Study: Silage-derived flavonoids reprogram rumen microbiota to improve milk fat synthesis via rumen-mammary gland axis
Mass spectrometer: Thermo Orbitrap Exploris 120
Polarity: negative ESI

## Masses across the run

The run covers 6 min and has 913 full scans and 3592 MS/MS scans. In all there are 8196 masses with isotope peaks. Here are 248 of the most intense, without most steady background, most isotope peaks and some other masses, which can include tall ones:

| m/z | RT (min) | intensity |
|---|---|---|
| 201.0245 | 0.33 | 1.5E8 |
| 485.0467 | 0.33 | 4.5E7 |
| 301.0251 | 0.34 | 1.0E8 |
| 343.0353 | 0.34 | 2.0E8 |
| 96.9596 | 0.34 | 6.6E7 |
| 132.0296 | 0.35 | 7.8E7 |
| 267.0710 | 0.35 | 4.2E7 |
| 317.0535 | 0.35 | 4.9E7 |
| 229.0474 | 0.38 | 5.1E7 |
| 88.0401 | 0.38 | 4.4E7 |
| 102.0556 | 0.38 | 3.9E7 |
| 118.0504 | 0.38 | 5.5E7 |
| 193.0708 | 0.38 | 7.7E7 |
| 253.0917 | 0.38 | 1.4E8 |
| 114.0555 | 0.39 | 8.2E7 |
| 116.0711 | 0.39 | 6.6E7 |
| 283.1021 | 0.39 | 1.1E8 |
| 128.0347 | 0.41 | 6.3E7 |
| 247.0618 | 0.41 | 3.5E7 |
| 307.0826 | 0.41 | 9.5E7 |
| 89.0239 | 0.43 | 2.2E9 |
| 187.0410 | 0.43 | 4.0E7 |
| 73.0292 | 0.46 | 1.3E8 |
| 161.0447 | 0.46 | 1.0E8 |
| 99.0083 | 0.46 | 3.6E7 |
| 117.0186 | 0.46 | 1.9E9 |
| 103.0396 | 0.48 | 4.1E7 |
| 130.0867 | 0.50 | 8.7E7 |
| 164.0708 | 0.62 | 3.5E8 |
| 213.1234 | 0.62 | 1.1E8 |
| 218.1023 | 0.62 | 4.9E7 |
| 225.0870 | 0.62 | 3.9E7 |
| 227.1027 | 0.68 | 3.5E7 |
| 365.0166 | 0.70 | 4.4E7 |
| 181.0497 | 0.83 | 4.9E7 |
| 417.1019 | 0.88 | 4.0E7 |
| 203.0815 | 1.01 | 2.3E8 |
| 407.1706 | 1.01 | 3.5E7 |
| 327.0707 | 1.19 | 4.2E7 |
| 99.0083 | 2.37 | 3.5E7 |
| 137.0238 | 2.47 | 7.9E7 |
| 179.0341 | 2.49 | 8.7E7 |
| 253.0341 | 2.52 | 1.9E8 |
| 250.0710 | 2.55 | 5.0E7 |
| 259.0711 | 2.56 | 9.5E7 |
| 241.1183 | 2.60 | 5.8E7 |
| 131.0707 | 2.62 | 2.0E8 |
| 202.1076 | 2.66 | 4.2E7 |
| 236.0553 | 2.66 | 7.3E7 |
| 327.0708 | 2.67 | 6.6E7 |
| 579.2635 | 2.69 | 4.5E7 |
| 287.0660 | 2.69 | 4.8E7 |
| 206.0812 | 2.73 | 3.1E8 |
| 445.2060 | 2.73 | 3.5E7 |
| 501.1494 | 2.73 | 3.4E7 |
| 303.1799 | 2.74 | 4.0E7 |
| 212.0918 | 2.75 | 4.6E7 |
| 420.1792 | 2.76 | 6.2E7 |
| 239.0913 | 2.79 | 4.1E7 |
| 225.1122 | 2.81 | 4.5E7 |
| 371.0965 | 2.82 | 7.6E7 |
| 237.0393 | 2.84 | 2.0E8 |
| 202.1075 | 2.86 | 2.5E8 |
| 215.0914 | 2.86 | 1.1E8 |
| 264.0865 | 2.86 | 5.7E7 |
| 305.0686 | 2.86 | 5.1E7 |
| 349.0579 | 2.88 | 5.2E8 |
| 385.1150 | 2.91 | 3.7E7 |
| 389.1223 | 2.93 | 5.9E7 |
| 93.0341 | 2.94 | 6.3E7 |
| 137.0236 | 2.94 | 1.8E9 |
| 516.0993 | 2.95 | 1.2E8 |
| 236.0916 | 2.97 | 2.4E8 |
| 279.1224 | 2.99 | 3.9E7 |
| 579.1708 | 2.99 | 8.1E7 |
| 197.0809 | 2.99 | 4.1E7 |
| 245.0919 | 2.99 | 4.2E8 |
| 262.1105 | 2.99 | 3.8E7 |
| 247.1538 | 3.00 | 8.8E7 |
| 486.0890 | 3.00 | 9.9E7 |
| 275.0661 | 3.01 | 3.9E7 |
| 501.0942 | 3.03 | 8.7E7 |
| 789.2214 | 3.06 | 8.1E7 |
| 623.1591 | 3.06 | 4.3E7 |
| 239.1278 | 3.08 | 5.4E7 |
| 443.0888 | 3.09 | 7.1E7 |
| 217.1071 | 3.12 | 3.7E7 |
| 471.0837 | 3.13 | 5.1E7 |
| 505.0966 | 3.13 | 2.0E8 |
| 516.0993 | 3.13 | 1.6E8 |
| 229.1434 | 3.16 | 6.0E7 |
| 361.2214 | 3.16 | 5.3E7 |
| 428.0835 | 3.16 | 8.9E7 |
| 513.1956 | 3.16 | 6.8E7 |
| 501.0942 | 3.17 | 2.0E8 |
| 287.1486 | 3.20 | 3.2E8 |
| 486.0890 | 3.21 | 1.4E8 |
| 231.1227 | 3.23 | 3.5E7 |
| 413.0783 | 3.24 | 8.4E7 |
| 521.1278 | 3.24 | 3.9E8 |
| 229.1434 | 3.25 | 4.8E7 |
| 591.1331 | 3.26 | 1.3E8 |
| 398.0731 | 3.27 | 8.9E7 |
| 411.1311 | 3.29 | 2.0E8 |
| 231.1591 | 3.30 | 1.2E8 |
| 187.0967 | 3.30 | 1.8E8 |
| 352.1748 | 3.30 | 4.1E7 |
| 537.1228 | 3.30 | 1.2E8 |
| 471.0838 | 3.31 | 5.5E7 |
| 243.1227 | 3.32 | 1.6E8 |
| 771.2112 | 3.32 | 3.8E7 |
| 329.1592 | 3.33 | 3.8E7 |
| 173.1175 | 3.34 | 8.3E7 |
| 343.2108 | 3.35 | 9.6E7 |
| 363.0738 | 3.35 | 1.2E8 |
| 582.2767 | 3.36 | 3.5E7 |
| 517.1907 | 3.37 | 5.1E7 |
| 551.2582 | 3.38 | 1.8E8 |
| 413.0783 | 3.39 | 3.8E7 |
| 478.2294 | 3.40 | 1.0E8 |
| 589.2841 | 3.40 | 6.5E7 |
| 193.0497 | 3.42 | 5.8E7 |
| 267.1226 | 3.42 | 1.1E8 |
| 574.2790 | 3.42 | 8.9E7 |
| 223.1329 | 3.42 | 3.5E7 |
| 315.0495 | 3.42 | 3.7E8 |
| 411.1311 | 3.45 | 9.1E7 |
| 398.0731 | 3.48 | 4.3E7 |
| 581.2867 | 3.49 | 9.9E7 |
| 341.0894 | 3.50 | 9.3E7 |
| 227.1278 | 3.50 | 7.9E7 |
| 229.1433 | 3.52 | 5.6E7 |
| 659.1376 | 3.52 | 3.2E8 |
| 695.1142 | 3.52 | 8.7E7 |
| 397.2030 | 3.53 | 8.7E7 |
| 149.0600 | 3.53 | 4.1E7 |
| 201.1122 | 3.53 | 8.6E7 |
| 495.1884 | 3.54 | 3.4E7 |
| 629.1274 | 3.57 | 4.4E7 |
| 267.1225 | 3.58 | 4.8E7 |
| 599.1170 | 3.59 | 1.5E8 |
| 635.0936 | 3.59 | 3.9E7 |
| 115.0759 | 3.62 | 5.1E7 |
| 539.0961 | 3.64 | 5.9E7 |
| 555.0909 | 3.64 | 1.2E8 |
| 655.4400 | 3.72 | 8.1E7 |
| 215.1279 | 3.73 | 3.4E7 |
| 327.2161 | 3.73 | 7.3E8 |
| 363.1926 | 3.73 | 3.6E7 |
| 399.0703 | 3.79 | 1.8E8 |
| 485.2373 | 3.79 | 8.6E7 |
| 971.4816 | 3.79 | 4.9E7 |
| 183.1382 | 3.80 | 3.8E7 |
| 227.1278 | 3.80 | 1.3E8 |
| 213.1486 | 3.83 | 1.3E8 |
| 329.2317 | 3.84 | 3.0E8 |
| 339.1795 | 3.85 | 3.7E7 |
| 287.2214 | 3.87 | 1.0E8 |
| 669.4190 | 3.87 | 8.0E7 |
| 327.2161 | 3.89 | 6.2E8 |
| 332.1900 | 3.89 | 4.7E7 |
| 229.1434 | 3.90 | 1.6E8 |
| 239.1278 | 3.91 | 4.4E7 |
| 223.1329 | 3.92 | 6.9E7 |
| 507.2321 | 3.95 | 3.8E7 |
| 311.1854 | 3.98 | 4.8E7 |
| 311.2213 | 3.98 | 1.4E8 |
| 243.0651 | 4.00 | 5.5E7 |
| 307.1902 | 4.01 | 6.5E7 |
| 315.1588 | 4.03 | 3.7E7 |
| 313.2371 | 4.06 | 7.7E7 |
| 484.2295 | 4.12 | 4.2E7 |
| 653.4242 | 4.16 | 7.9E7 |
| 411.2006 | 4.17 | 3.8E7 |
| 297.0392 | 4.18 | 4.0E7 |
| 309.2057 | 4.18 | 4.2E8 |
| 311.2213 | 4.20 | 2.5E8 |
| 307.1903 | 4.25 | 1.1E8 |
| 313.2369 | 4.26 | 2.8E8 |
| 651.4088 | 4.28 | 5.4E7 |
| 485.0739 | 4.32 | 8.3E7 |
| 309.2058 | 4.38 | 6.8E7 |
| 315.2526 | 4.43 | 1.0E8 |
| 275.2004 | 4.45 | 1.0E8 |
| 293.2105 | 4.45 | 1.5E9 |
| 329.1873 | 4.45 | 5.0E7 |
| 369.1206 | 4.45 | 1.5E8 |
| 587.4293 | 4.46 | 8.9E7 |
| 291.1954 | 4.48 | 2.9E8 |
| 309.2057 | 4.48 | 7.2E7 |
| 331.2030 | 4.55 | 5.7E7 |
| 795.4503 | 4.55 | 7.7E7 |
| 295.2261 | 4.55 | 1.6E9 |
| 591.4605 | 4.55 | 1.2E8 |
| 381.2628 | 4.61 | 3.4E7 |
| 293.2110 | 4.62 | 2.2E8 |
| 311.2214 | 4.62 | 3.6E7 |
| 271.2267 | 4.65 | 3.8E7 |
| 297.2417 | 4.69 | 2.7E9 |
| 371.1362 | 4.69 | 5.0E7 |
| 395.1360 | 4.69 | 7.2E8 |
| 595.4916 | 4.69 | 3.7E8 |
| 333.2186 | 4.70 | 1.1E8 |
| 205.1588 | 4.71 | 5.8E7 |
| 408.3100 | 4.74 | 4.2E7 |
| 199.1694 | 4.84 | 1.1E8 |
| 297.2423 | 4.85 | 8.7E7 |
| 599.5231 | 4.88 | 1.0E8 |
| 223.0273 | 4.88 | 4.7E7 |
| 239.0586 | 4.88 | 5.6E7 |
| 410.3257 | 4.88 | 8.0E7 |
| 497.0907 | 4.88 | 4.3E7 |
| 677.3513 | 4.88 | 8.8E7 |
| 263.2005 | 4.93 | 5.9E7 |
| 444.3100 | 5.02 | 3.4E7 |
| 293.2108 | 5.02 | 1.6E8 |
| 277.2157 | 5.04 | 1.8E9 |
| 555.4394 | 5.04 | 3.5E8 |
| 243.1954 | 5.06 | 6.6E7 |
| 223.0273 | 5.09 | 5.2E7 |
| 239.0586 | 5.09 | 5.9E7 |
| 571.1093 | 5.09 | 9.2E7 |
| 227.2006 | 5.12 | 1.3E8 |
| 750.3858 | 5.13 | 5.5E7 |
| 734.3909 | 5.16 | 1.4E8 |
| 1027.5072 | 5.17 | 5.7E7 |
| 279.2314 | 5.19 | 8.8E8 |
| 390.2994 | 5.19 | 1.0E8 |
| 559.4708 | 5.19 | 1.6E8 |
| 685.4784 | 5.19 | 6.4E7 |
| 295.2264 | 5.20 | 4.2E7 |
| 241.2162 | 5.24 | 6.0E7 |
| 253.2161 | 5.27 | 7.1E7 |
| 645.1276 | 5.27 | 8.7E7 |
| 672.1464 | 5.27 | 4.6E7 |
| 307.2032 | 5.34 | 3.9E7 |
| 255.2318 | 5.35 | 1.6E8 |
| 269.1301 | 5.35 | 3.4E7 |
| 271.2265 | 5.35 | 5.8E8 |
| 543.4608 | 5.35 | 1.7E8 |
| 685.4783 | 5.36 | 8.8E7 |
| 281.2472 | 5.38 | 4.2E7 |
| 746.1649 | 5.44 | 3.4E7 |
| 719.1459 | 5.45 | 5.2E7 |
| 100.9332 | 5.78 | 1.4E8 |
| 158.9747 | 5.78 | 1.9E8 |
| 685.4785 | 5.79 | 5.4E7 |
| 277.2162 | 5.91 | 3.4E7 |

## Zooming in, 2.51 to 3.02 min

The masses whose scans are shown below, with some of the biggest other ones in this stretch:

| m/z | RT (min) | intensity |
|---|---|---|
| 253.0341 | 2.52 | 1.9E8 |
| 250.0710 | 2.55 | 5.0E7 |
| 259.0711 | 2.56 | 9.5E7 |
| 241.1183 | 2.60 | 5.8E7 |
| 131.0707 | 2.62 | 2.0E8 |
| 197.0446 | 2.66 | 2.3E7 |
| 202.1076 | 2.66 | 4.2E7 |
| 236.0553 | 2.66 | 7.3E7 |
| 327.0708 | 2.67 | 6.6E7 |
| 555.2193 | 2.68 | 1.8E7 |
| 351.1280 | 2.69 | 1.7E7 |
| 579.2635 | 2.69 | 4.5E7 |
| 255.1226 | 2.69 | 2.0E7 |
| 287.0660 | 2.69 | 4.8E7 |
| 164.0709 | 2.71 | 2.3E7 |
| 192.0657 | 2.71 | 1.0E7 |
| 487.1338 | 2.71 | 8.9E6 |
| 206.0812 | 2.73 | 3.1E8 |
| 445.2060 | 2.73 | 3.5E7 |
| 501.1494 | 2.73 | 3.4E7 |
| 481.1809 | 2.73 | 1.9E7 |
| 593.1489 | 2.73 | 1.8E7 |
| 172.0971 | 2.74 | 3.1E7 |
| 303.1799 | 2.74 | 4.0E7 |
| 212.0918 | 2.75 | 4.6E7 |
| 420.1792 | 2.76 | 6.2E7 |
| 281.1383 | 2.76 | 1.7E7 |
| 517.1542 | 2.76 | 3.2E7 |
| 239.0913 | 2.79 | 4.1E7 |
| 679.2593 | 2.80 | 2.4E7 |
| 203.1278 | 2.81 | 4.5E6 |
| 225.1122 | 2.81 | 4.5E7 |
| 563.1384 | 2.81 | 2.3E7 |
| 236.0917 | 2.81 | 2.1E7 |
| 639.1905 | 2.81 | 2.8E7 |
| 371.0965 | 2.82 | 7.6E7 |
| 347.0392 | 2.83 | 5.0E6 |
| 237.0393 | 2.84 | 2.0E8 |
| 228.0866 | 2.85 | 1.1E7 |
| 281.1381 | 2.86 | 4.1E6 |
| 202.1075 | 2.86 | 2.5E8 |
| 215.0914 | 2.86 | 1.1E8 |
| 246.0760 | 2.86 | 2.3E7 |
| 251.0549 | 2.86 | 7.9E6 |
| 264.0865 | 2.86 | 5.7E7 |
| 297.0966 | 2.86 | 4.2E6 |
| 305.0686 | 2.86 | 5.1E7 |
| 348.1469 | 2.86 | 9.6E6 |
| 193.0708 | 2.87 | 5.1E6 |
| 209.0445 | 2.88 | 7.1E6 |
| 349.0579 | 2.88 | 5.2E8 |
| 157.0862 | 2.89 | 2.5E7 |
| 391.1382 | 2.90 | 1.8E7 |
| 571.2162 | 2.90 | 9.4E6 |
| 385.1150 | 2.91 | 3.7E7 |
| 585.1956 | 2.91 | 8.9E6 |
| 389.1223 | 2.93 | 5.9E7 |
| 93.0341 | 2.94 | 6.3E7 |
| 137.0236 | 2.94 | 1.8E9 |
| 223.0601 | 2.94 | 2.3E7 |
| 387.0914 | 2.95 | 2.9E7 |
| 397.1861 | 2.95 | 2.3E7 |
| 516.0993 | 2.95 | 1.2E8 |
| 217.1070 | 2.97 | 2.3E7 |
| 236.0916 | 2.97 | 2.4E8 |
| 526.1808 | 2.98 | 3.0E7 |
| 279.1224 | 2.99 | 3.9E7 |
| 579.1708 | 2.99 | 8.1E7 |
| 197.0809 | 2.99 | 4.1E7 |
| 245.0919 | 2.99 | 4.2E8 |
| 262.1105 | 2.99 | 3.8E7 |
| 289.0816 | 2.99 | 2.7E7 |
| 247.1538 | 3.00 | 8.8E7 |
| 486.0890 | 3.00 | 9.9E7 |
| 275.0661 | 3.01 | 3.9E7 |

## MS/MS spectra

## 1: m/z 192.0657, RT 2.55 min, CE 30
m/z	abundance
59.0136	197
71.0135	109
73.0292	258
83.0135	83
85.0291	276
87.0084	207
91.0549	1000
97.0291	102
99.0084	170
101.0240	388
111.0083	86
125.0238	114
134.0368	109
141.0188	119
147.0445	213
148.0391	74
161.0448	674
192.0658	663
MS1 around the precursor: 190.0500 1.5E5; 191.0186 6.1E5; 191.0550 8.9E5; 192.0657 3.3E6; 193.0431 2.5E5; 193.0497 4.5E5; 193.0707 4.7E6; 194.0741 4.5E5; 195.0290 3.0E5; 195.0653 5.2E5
Mass differences fit CH3NO to 147.0445. Fragments with one fitting formula: 125.0238 C6H5O3-, 111.0083 C5H3O3-, 101.0240 C4H5O3-, 99.0084 C4H3O3-, 97.0291 C5H5O2-, 91.0549 C7H7-, 87.0084 C3H3O3-, 85.0291 C4H5O2-, 83.0135 C4H3O2-, 73.0292 C3H5O2-, 71.0135 C3H3O2-, 59.0136 C2H3O2-. No confident formula. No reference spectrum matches.

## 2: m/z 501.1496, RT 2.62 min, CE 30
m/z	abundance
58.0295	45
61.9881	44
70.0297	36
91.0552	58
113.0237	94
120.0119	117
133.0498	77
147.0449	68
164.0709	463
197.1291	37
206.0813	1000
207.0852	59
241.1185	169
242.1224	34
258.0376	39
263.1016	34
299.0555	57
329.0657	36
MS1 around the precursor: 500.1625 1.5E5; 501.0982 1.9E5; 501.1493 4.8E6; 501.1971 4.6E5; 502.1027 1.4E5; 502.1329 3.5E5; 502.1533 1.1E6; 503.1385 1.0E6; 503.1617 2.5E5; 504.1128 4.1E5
Ion formula C24H25N2O10-; adduct and structure open. This scan alone may not settle the call.
Fragment ions: 58.0295 C2H4NO-; 91.0552 C7H7-; 113.0237 C5H5O3-; 133.0498 C5H9O4-; 147.0449 C9H7O2-; 164.0709 C9H10NO2-; 206.0813 C11H12NO3-; 241.1185 C11H17N2O4-; 299.0555 C16H11O6-

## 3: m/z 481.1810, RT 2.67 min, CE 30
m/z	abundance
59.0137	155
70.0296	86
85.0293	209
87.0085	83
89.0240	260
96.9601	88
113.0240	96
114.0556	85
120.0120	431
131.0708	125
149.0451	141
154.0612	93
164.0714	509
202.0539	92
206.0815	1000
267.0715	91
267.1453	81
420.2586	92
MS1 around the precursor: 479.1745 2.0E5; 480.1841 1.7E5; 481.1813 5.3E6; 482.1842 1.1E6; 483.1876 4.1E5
Best ion formula, uncertain: C21H34ClO10-. This ion alone may not settle the call.

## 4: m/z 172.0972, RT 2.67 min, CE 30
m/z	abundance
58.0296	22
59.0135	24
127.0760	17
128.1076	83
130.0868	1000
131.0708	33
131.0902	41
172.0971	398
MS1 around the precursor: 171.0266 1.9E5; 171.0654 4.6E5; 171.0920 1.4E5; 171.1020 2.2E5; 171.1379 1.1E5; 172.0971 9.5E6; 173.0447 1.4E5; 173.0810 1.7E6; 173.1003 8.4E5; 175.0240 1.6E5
[M-H]- of C8H15NO3; a weak lead is N-acetyl-l-leucine, CC(=O)NC(CC(C)C)C(=O)O or something close to it. Class: Carboxylic acids and derivatives.
Fragment ions: 128.1076 C7H14NO- (loss of CO2); 130.0868 C6H12NO2- (loss of C2H2O); 172.0971 C8H14NO3- precursor

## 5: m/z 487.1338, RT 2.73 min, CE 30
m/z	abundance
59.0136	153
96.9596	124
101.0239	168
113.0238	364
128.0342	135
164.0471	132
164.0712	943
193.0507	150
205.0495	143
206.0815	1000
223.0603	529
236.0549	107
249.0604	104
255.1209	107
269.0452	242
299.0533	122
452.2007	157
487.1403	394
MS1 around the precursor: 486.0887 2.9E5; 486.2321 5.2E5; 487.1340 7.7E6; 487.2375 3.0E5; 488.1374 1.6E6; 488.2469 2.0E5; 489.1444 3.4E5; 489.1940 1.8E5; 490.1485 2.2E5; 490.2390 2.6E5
Fragments with one fitting formula: 113.0238 C5H5O3-, 101.0239 C4H5O3-, 59.0136 C2H3O2-. Commonly read as 113.0238 (hexuronic acid or hexose fragment), though other structures fit. No confident formula. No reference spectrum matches.

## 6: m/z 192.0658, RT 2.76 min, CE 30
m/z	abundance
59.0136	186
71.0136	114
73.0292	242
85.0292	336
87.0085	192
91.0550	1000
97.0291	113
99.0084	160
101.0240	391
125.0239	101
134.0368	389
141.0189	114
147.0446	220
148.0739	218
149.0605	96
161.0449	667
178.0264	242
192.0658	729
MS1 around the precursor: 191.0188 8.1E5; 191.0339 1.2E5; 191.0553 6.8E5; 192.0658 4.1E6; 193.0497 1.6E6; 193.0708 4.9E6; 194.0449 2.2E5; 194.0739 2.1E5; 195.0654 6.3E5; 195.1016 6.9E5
Mass differences fit CH3NO to 147.0446. Fragments with one fitting formula: 125.0239 C6H5O3-, 101.0240 C4H5O3-, 99.0084 C4H3O3-, 97.0291 C5H5O2-, 91.0550 C7H7-, 87.0085 C3H3O3-, 85.0292 C4H5O2-, 73.0292 C3H5O2-, 71.0136 C3H3O2-, 59.0136 C2H3O2-. No confident formula. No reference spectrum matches.

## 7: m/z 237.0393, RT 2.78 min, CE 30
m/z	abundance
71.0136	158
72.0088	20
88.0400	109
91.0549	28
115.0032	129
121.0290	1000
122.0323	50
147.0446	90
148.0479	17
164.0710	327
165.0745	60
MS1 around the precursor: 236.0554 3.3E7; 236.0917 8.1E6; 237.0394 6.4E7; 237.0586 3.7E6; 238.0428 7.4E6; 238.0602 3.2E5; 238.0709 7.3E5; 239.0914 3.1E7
Tentatively 2-(benzoyloxy)butanedioic acid, O=C(O)CC(OC(=O)c1ccccc1)C(=O)O (C11H10O6, [M-H]-). Class: Benzene and substituted derivatives.
Fragment ions: 71.0136 C3H3O2- (loss of C8H6O4); 115.0032 C4H3O4- (loss of C7H6O2); 121.0290 C7H5O2- (loss of C4H4O4); 147.0446 C9H7O2- (loss of C2H2O4)
Ranked candidates for C11H10O6 [M-H]-: 2-(benzoyloxy)butanedioic acid, O=C(O)CC(OC(=O)c1ccccc1)C(=O)O (66%); something else (34%)

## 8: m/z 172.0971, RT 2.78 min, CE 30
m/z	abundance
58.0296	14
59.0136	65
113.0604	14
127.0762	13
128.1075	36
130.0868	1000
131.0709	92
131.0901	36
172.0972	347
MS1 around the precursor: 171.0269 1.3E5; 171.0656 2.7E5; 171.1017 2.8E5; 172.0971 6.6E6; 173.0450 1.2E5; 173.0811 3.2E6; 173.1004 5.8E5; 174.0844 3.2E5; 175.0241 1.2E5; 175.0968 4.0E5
[M-H]- of C8H15NO3; a weak lead is N-acetyl-l-leucine, CC(=O)NC(CC(C)C)C(=O)O or something close to it. Class: Carboxylic acids and derivatives.
Fragment ions: 59.0136 C2H3O2- (loss of C6H11NO); 130.0868 C6H12NO2- (loss of C2H2O); 131.0709 C6H11O3- (loss of C2H3N); 172.0972 C8H14NO3- precursor

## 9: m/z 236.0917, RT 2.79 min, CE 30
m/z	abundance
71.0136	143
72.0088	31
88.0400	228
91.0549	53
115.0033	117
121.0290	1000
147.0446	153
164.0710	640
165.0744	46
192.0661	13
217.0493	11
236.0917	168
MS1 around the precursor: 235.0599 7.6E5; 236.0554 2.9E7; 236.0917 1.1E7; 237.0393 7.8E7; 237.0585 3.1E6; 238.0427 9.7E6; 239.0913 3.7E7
[M-H]- of C12H15NO4; a weak lead is N-lactoyl-phenylalanine, CC(O)C(=O)NC(Cc1ccccc1)C(=O)O or something close to it. Class: Carboxylic acids and derivatives. The spectrum may be mixed.
Fragment ions: 71.0136 C3H3O2- (loss of C9H11NO2); 88.0400 C3H6NO2- (loss of C9H8O2); 91.0549 C7H7- (loss of C5H7NO4); 115.0033 C4H3O4- (loss of C8H11N); 121.0290 C7H5O2- (loss of C5H9NO2); 147.0446 C9H7O2- (loss of C3H7NO2); 164.0710 C9H10NO2- (loss of C3H4O2); 236.0917 C12H14NO4- precursor
Ranked candidates for C12H15NO4 [M-H]-: N-lactoyl-phenylalanine, CC(O)C(=O)NC(Cc1ccccc1)C(=O)O (9%); 1-carboxyethylphenylalanine, CC(NC(Cc1ccccc1)C(=O)O)C(=O)O (6%); something else (85%)

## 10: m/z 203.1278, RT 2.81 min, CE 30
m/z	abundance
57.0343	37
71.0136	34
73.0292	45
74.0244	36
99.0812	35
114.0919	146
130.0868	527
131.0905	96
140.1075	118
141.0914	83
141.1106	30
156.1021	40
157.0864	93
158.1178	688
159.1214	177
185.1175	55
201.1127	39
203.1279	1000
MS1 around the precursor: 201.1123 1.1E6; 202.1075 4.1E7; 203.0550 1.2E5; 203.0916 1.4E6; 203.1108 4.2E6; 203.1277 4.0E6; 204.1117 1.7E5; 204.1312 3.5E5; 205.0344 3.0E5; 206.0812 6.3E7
Best ion formula, uncertain: C10H19O4-. The spectrum may be mixed.

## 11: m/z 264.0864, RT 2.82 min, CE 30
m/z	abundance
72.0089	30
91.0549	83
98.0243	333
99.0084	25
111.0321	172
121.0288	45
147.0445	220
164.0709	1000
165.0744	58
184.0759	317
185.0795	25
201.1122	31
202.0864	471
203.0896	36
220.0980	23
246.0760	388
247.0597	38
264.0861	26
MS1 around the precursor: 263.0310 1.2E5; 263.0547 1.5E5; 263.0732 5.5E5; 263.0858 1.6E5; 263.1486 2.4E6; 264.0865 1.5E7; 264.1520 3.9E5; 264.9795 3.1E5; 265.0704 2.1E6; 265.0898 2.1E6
Tentatively N-succinyl-phenylalanine, O=C(O)CCC(=O)NC(Cc1ccccc1)C(=O)O (C13H15NO5, [M-H]-). Class: Carboxylic acids and derivatives.
Fragment ions: 91.0549 C7H7- (loss of C6H7NO5); 98.0243 C4H4NO2- (loss of C9H10O3); 111.0321 C5H5NO2-•; 121.0288 C7H5O2- (loss of C6H9NO3); 147.0445 C9H7O2- (loss of C4H7NO3); 164.0709 C9H10NO2- (loss of C4H4O3); 184.0759 C12H10NO- (loss of CH4O4); 202.0864 C12H12NO2- (loss of CH2O3); 246.0760 C13H12NO4- (loss of H2O); 264.0861 C13H14NO5- precursor
Ranked candidates for C13H15NO5 [M-H]-: N-succinyl-phenylalanine, O=C(O)CCC(=O)NC(Cc1ccccc1)C(=O)O (68%); something else (32%)

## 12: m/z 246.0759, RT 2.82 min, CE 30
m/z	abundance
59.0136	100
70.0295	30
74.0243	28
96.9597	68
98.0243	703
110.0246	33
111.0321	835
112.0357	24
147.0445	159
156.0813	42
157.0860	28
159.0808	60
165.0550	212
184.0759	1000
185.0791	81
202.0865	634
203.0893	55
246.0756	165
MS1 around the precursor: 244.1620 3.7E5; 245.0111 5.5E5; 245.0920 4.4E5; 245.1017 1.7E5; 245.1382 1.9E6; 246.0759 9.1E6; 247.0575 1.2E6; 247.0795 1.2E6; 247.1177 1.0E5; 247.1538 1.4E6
Comes out with scan 11, and the two masses fit one molecule, C13H15NO5, as [M-H]- there and [M-H-H2O]- here. So this ion is probably C13H12NO4-.
Fragment ions: 59.0136 C2H3O2- (loss of C11H9NO2); 98.0243 C4H4NO2- (loss of C9H8O2); 111.0321 C5H5NO2-•; 147.0445 C9H7O2- (loss of C4H5NO2); 156.0813 C11H10N- (loss of C2H2O4); 159.0808 C11H11O- (loss of C2HNO3); 165.0550 C9H9O3- (loss of C4H3NO); 184.0759 C12H10NO- (loss of CH2O3); 202.0865 C12H12NO2- (loss of CO2); 246.0756 C13H12NO4- precursor

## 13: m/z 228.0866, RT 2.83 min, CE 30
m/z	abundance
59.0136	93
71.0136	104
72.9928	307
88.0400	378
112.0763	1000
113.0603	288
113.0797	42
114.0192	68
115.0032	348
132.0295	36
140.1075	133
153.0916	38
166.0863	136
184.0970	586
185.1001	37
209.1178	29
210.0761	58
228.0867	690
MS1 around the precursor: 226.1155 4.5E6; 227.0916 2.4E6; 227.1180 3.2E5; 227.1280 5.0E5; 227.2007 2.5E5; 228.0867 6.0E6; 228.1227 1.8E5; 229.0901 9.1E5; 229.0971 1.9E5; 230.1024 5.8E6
Ion formula C10H14NO5-; adduct and structure open. Class: Carboxylic acids and derivatives.
Fragment ions: 59.0136 C2H3O2- (loss of C8H11NO3); 71.0136 C3H3O2- (loss of C7H11NO3); 72.9928 C2HO3- (loss of C8H13NO2); 88.0400 C3H6NO2- (loss of C7H8O3); 112.0763 C6H10NO- (loss of C4H4O4); 113.0603 C6H9O2- (loss of C4H5NO3); 114.0192 C4H4NO3- (loss of C6H10O2); 115.0032 C4H3O4- (loss of C6H11NO); 140.1075 C8H14NO- (loss of C2O4); 166.0863 C9H12NO2- (loss of CH2O3); 184.0970 C9H14NO3- (loss of CO2); 210.0761 C10H12NO4- (loss of H2O); 228.0867 C10H14NO5- precursor

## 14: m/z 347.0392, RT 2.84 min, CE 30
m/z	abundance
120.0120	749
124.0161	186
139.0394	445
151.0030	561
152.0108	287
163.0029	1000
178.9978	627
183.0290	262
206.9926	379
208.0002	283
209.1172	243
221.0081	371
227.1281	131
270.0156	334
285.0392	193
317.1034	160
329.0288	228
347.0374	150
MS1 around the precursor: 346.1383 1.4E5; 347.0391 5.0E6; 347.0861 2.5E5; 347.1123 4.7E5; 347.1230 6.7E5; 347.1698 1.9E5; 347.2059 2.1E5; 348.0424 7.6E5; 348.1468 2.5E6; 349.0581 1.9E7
Ion formula C16H11O9-; adduct and structure open.
Fragment ions: 124.0161 C6H4O3-•; 152.0108 C7H4O4-•; 183.0290 C8H7O5- (loss of C8H4O4); 285.0392 C15H9O6- (loss of CH2O3); 329.0288 C16H9O8- (loss of H2O); 347.0374 C16H11O9- precursor

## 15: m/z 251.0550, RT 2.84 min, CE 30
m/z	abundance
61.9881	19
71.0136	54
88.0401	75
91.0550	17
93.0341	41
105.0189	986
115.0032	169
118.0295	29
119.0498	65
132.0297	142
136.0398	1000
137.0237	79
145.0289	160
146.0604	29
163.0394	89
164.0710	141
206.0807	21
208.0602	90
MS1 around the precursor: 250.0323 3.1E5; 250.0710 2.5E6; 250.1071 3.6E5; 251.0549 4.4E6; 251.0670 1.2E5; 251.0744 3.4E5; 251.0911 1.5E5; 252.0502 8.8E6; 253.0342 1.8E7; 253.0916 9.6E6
Ion formula C12H11O6-; adduct and structure open. Class: Cinnamic acids and derivatives.
Fragment ions: 71.0136 C3H3O2- (loss of C9H8O4); 93.0341 C6H5O- (loss of C6H6O5); 105.0189 C3H5O4- (loss of C9H6O2); 115.0032 C4H3O4- (loss of C8H8O2); 119.0498 C8H7O- (loss of C4H4O5); 137.0237 C7H5O3- (loss of C5H6O3); 145.0289 C9H5O2- (loss of C3H6O4); 163.0394 C9H7O3- (loss of C3H4O3)

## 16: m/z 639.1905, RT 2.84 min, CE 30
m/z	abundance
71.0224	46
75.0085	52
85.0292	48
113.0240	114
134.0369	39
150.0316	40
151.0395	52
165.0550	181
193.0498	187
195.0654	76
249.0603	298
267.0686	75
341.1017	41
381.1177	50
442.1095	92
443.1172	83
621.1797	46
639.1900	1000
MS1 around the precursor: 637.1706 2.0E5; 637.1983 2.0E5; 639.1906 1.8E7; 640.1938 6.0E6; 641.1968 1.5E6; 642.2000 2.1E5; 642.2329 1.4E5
Ion C29H35O16-, likely [M-H]- of C29H36O16; structure open. Class: Lignan glycosides.
Fragment ions: 75.0085 C2H3O3-; 85.0292 C4H5O2-; 113.0240 C5H5O3-; 134.0369 C8H6O2-•; 150.0316 C8H6O3-•; 151.0395 C8H7O3-; 165.0550 C9H9O3-; 193.0498 C10H9O4-; 195.0654 C10H11O4-; 249.0603 C9H13O8-; 341.1017 C19H17O6-; 381.1177 C18H21O9-; 442.1095 C19H22O12-•; 443.1172 C19H23O12- (loss of C10H12O4); 621.1797 C29H33O15- (loss of H2O); 639.1900 C29H35O16- precursor
Ranked candidates for C29H36O16 [M-H]-: COc1cc(C(O)C(CO)Oc2ccc(C=CC(=O)OCC(O)COC3OC(C(=O)O)C(O)C(O)C3O)cc2OC)ccc1O (43%); something else (57%)

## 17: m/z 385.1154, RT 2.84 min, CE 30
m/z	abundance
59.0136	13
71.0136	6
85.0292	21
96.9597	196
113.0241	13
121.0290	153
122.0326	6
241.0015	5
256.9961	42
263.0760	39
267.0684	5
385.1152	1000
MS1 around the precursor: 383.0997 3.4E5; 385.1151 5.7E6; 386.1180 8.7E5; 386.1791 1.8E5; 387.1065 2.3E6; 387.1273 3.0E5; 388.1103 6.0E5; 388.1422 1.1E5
Best ion formula, uncertain: C14H25O10S-. This scan alone may not settle the call.
Fragment ions: 59.0136 C2H3O2-; 85.0292 C4H5O2-; 96.9597 HO4S-; 113.0241 C5H5O3-; 121.0290 C7H5O2-; 256.9961 C6H9O9S- (loss of C8H16O); 263.0760 C10H15O8- (loss of C4H10O2S); 385.1152 C14H25O10S- precursor
Ranked candidates for C14H26O10S [M-H]-: 3,4-dihydroxy-6-octoxy-5-sulfooxyoxane-2-carboxylic acid, CCCCCCCCOC1OC(C(=O)O)C(O)C(O)C1OS(=O)(=O)O (8%); CCCCCCCC(=O)C(O)C1OC(O)C(O)C(O)C1OS(=O)(=O)O (4%); something else (88%)

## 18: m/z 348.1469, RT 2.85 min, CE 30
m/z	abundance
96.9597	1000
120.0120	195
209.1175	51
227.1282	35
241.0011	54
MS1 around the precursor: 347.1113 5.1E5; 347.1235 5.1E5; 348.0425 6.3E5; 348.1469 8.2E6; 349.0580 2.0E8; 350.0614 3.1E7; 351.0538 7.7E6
Ion C15H26NO6S-, likely [M-H]- of C15H27NO6S; structure open. Class: Carboxylic acids and derivatives.
Fragment ions: 96.9597 HO4S-; 120.0120 C3H6NO2S-; 209.1175 C12H17O3- (loss of C3H9NO3S)

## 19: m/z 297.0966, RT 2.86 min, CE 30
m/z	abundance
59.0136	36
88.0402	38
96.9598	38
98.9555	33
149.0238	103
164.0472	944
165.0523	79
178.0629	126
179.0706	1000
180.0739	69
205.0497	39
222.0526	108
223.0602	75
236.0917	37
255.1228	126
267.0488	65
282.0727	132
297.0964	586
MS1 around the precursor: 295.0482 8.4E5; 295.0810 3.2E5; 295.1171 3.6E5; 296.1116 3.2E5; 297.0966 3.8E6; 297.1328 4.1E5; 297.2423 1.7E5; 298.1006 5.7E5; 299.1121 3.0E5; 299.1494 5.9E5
Ion C14H17O7-, likely [M-H]- of C14H18O7; structure open.
Fragment ions: 149.0238 C8H5O3- (loss of C6H12O4); 164.0472 C9H8O3-•; 178.0629 C10H10O3-•; 179.0706 C10H11O3- (loss of C4H6O4); 222.0526 C11H10O5-•; 223.0602 C11H11O5- (loss of C3H6O2); 282.0727 C13H14O7-•; 297.0964 C14H17O7- precursor
Ranked candidates for C14H18O7 [M-H]-: COc1cc(C=CC(=O)OC(CO)CO)cc(OC)c1O (21%); COc1cc(C=CC(=O)OCC(O)CO)cc(OC)c1O (in silico) (8%); something else (71%)

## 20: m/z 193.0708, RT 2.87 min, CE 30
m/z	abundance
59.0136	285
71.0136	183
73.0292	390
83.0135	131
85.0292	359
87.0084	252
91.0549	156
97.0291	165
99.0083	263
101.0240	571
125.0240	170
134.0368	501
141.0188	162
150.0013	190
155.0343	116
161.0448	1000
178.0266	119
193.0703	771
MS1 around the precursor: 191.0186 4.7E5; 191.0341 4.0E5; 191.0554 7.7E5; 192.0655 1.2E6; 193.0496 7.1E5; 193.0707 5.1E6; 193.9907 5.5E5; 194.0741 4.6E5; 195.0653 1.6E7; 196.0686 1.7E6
Likely Quebrachitol, COC1C(O)C(O)C(O)C(O)C1O or a close isomer (C7H14O6, [M-H]-). Class: Organooxygen compounds.
Fragment ions: 59.0136 C2H3O2- (loss of C5H10O4); 71.0136 C3H3O2- (loss of C4H10O4); 73.0292 C3H5O2- (loss of C4H8O4); 83.0135 C4H3O2-; 85.0292 C4H5O2- (loss of C3H8O4); 87.0084 C3H3O3- (loss of C4H10O3); 97.0291 C5H5O2-; 99.0083 C4H3O3-; 101.0240 C4H5O3- (loss of C3H8O3); 125.0240 C6H5O3-; 141.0188 C6H5O4-; 161.0448 C6H9O5- (loss of CH4O); 193.0703 C7H13O6- precursor

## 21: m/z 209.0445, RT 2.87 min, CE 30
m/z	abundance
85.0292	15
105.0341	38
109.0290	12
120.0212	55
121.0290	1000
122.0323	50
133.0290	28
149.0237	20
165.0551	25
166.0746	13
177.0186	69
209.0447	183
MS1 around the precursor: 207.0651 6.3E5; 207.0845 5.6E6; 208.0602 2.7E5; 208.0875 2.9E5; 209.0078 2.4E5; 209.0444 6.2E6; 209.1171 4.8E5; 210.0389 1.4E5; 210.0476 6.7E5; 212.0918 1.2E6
Ion formula C10H9O5-; adduct and structure open. Class: Benzene and substituted derivatives.
Fragment ions: 121.0290 C7H5O2- (loss of C3H4O3); 177.0186 C9H5O4- (loss of CH4O); 209.0447 C10H9O5- precursor

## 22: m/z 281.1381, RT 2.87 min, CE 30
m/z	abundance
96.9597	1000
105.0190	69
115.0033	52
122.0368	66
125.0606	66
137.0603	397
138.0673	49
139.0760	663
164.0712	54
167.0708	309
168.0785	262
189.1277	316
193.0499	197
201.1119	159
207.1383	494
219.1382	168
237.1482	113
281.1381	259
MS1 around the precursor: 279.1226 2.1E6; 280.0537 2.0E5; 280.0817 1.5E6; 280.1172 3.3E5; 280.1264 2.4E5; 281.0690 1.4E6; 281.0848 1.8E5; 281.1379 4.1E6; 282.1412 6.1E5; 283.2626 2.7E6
Ion C15H21O5-, likely [M-H]- of C15H22O5; structure open.
Fragment ions: 105.0190 C3H5O4- (loss of C12H16O); 115.0033 C4H3O4- (loss of C11H18O); 125.0606 C7H9O2- (loss of C8H12O3); 137.0603 C8H9O2- (loss of C7H12O3); 139.0760 C8H11O2- (loss of C7H10O3); 167.0708 C9H11O3- (loss of C6H10O2); 168.0785 C9H12O3-•; 189.1277 C13H17O- (loss of C2H4O4); 193.0499 C10H9O4- (loss of C5H12O); 201.1119 C10H17O4- (loss of C5H4O); 207.1383 C13H19O2- (loss of C2H2O3); 219.1382 C14H19O2- (loss of CH2O3); 237.1482 C14H21O3- (loss of CO2); 281.1381 C15H21O5- precursor
Ranked candidates for C15H22O5 [M-H]-: CC(C=CC1(O)C2(C)COC1(C)CC(O)C2)=CC(=O)O (31%); something else (69%)

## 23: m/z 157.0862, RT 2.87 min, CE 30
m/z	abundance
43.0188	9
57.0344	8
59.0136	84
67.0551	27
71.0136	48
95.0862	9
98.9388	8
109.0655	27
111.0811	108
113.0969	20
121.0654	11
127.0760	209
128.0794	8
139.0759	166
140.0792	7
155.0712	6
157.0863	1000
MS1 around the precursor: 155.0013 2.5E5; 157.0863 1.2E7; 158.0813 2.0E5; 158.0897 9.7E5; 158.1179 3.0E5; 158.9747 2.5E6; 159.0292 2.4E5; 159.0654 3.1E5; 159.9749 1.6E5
Ion formula C8H13O3-; adduct and structure open.
Fragment ions: 43.0188 C2H3O- (loss of C6H10O2); 57.0344 C3H5O- (loss of C5H8O2); 59.0136 C2H3O2- (loss of C6H10O); 67.0551 C5H7- (loss of C3H6O3); 71.0136 C3H3O2- (loss of C5H10O); 95.0862 C7H11- (loss of CH2O3); 109.0655 C7H9O- (loss of CH4O2); 111.0811 C7H11O- (loss of CH2O2); 113.0969 C7H13O- (loss of CO2); 121.0654 C8H9O- (loss of 2 H2O); 127.0760 C7H11O2- (loss of CH2O); 139.0759 C8H11O2- (loss of H2O); 157.0863 C8H13O3- precursor

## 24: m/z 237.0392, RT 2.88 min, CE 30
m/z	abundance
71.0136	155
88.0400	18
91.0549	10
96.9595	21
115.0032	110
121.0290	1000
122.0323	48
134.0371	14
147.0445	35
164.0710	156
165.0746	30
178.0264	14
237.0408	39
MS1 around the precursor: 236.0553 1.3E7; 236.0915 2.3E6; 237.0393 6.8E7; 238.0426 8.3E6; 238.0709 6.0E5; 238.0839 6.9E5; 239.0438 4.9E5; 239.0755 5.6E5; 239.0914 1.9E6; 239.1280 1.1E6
Tentatively 2-(benzoyloxy)butanedioic acid, O=C(O)CC(OC(=O)c1ccccc1)C(=O)O (C11H10O6, [M-H]-). Class: Benzene and substituted derivatives.
Fragment ions: 71.0136 C3H3O2- (loss of C8H6O4); 115.0032 C4H3O4- (loss of C7H6O2); 121.0290 C7H5O2- (loss of C4H4O4); 237.0408 C11H9O6- precursor
Ranked candidates for C11H10O6 [M-H]-: 2-(benzoyloxy)butanedioic acid, O=C(O)CC(OC(=O)c1ccccc1)C(=O)O (68%); something else (32%)

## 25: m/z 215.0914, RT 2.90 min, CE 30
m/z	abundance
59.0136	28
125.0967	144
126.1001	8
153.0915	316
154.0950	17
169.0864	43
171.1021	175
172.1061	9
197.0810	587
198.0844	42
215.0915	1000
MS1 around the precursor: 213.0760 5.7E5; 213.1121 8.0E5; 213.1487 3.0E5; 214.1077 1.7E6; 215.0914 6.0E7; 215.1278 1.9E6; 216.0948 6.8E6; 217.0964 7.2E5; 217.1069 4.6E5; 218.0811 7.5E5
Ion formula C10H15O5-; adduct and structure open.
Fragment ions: 59.0136 C2H3O2- (loss of C8H12O3); 125.0967 C8H13O- (loss of C2H2O4); 153.0915 C9H13O2- (loss of CH2O3); 169.0864 C9H13O3- (loss of CH2O2); 171.1021 C9H15O3- (loss of CO2); 197.0810 C10H13O4- (loss of H2O); 215.0915 C10H15O5- precursor

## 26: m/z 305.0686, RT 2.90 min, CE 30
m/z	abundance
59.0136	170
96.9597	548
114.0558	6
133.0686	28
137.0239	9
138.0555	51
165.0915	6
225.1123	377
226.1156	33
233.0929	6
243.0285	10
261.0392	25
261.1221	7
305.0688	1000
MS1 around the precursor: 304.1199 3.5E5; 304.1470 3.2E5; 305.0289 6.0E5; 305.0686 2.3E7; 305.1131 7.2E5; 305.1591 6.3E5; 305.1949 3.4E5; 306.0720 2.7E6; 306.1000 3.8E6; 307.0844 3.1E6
Ion C12H17O7S-, likely [M-H]- of C12H18O7S; structure open.
Fragment ions: 59.0136 C2H3O2-; 96.9597 HO4S-; 133.0686 C6H13OS- (loss of C6H4O6); 225.1123 C12H17O4- (loss of SO3); 305.0688 C12H17O7S- precursor

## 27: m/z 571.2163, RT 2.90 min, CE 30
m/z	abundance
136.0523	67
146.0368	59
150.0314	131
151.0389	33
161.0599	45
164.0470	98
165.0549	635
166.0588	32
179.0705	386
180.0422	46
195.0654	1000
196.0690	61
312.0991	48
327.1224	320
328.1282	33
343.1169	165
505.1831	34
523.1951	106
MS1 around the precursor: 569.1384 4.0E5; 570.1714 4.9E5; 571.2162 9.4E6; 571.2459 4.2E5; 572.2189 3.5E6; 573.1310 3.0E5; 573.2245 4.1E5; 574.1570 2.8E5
Ion C30H35O11-, likely [M-H]- of C30H36O11; structure open.
Fragment ions: 150.0314 C8H6O3-•; 161.0599 C10H9O2-; 165.0549 C9H9O3-; 179.0705 C10H11O3-; 195.0654 C10H11O4-; 327.1224 C19H19O5-; 343.1169 C19H19O6-; 523.1951 C29H31O9- (loss of CH4O2)

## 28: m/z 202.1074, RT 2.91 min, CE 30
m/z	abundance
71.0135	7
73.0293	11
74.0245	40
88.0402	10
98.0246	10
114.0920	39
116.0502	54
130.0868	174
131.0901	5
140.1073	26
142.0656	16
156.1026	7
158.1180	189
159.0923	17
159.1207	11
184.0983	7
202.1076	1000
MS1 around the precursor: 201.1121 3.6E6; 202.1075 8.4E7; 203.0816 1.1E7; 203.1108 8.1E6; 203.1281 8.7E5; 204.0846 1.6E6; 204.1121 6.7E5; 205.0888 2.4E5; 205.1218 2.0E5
Ion formula C9H16NO4-; adduct and structure open. Class: Carboxylic acids and derivatives.
Fragment ions: 73.0293 C3H5O2- (loss of C6H11NO2); 74.0245 C2H4NO2- (loss of C7H12O2); 88.0402 C3H6NO2- (loss of C6H10O2); 98.0246 C4H4NO2- (loss of C5H12O2); 114.0920 C6H12NO- (loss of C3H4O3); 116.0502 C8H6N-; 130.0868 C6H12NO2- (loss of C3H4O2); 140.1073 C8H14NO- (loss of CH2O3); 158.1180 C8H16NO2- (loss of CO2); 202.1076 C9H16NO4- precursor

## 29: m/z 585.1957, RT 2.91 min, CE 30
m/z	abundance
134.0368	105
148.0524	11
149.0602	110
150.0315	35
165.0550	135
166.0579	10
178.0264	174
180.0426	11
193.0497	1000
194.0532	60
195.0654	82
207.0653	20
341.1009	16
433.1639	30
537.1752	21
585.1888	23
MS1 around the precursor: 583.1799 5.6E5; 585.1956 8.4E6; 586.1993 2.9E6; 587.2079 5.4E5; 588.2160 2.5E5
Ion C30H33O12-, likely [M-H]- of C30H34O12; structure open.
Fragment ions: 134.0368 C8H6O2-•; 149.0602 C9H9O2-; 165.0550 C9H9O3-; 178.0264 C9H6O4-•; 193.0497 C10H9O4-; 195.0654 C10H11O4-; 585.1888 C30H33O12- precursor
Ranked candidates for C30H34O12 [M-H]-: COc1cc(C(O)C(CO)Oc2ccc(C(O)C(CO)Oc3ccc(C=CC(=O)O)cc3OC)cc2OC)ccc1O (in silico) (16%); COc1cc(C=CC(=O)OCC(O)C(O)c2ccc(OC(CO)C(O)c3ccc(O)c(OC)c3)c(OC)c2)ccc1O (in silico) (3%); something else (81%)

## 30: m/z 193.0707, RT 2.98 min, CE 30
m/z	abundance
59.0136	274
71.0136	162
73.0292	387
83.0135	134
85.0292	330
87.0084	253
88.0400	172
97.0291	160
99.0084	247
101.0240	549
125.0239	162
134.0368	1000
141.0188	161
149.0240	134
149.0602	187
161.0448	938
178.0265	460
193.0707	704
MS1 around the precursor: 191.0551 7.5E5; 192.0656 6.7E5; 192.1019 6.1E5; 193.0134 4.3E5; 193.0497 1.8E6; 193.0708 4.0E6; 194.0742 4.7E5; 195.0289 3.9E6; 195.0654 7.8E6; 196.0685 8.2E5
Likely Quebrachitol, COC1C(O)C(O)C(O)C(O)C1O or a close isomer (C7H14O6, [M-H]-). Class: Organooxygen compounds.
Fragment ions: 59.0136 C2H3O2- (loss of C5H10O4); 71.0136 C3H3O2- (loss of C4H10O4); 73.0292 C3H5O2- (loss of C4H8O4); 83.0135 C4H3O2-; 85.0292 C4H5O2- (loss of C3H8O4); 87.0084 C3H3O3- (loss of C4H10O3); 97.0291 C5H5O2-; 99.0084 C4H3O3-; 101.0240 C4H5O3- (loss of C3H8O3); 125.0239 C6H5O3-; 141.0188 C6H5O4-; 161.0448 C6H9O5- (loss of CH4O); 193.0707 C7H13O6- precursor

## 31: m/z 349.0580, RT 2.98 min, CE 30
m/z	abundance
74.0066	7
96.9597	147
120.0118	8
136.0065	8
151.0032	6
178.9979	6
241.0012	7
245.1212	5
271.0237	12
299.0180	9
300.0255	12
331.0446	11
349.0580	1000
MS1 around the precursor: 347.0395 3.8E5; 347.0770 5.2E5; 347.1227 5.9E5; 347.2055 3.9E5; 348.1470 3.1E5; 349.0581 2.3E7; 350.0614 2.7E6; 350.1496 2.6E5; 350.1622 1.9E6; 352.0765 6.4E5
Formula candidates: C13H17O9S-, score 0.39. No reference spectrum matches.

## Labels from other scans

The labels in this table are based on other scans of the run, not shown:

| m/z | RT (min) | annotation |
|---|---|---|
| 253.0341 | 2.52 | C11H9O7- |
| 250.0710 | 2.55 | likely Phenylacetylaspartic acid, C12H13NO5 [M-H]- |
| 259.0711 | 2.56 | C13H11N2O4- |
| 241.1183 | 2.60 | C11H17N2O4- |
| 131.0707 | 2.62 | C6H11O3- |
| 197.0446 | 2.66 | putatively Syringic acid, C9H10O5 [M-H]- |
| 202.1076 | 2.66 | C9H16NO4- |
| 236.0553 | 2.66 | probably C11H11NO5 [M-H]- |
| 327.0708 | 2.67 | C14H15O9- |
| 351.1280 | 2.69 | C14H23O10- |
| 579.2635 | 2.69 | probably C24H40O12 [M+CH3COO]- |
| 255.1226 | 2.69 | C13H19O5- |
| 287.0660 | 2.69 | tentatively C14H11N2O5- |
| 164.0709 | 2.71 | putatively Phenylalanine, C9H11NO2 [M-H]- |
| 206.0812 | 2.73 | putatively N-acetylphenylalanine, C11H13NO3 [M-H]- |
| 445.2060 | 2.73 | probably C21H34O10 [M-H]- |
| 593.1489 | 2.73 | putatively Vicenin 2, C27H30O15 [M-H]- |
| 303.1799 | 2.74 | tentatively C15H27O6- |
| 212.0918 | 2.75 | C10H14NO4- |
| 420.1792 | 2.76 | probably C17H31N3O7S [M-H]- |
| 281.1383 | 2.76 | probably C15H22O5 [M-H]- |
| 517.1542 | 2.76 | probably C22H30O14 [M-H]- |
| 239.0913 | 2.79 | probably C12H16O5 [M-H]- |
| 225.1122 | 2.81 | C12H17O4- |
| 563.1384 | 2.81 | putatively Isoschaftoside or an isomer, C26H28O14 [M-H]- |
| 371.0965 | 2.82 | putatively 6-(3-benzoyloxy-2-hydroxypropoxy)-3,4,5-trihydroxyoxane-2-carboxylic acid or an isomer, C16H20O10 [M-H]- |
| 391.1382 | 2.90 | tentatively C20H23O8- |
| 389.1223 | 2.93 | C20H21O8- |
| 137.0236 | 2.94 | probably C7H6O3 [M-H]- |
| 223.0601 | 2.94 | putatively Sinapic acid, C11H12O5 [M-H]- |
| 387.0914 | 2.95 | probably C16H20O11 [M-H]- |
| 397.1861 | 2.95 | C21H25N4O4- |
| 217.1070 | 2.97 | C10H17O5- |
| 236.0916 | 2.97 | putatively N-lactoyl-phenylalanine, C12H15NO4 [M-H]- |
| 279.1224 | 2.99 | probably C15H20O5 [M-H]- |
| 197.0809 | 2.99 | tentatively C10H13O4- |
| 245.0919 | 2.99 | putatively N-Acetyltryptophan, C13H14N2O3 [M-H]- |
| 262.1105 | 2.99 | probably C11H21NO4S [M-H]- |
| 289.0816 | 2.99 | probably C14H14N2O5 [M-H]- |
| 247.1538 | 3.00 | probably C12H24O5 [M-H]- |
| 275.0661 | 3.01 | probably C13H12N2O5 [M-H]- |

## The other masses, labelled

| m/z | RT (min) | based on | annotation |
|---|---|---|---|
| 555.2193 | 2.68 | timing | probably [M+Cl]- of the molecule that gives 579.2635 (C24H40O12) |
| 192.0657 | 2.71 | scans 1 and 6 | no label |
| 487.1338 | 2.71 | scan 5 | no label |
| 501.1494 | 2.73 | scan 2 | probably C24H25N2O10- |
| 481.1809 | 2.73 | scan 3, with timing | probably [M+Cl]- of the molecule that gives 445.2060 (C21H34O10) |
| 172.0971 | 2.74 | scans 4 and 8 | tentatively N-acetyl-l-leucine or an isomer, C8H15NO3 [M-H]- |
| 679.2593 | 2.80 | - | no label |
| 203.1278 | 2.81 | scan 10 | tentatively C10H19O4- (the spectrum may be mixed) |
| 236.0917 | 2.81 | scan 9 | tentatively N-lactoyl-phenylalanine or an isomer, C12H15NO4 [M-H]- (the spectrum may be mixed) |
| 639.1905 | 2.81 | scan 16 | probably C29H36O16 [M-H]- |
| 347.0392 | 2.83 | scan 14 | C16H11O9- |
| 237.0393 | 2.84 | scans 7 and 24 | tentatively 2-(benzoyloxy)butanedioic acid, C11H10O6 [M-H]- |
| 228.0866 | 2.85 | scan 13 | C10H14NO5- |
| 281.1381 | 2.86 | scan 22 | probably C15H22O5 [M-H]- |
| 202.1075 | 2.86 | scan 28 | C9H16NO4- |
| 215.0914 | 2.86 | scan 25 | C10H15O5- |
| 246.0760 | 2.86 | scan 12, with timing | probably [M-H-H2O]- of the molecule that gives 264.0865 (tentatively N-succinyl-phenylalanine) |
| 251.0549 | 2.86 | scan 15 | C12H11O6- |
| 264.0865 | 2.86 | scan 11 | tentatively N-succinyl-phenylalanine, C13H15NO5 [M-H]- |
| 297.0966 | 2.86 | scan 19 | probably C14H18O7 [M-H]- |
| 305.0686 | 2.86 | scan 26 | probably C12H18O7S [M-H]- |
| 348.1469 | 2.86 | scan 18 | probably C15H27NO6S [M-H]- |
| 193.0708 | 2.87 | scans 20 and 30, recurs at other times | likely Quebrachitol or an isomer, C7H14O6 [M-H]- (perhaps background, or a peak's tail) |
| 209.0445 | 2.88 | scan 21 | C10H9O5- |
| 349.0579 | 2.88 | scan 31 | no label |
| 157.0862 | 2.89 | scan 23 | C8H13O3- |
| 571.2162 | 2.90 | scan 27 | probably C30H36O11 [M-H]- |
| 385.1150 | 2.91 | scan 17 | tentatively C14H25O10S- |
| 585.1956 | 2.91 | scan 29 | probably C30H34O12 [M-H]- |
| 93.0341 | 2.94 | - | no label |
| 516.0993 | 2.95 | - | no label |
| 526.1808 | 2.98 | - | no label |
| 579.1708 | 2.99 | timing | probably [2M-H]- of the molecule that gives 289.0816 (C14H14N2O5) |
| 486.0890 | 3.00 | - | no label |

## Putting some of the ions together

- At 2.69 min, 2 masses probably come from one molecule, C24H40O12: 579.2635 [M+CH3COO]- and 555.2193 [M+Cl]-.
- At 2.73 min, 2 masses probably come from one molecule, C21H34O10: 445.2060 [M-H]- and 481.1809 [M+Cl]-.
- At 2.86 min, 2 masses probably come from one molecule, tentatively N-succinyl-phenylalanine (C13H15NO5): 264.0865 [M-H]- and 246.0760 [M-H-H2O]-.
- At 2.99 min, 2 masses probably come from one molecule, C14H14N2O5: 289.0816 [M-H]- and 579.1708 [2M-H]-.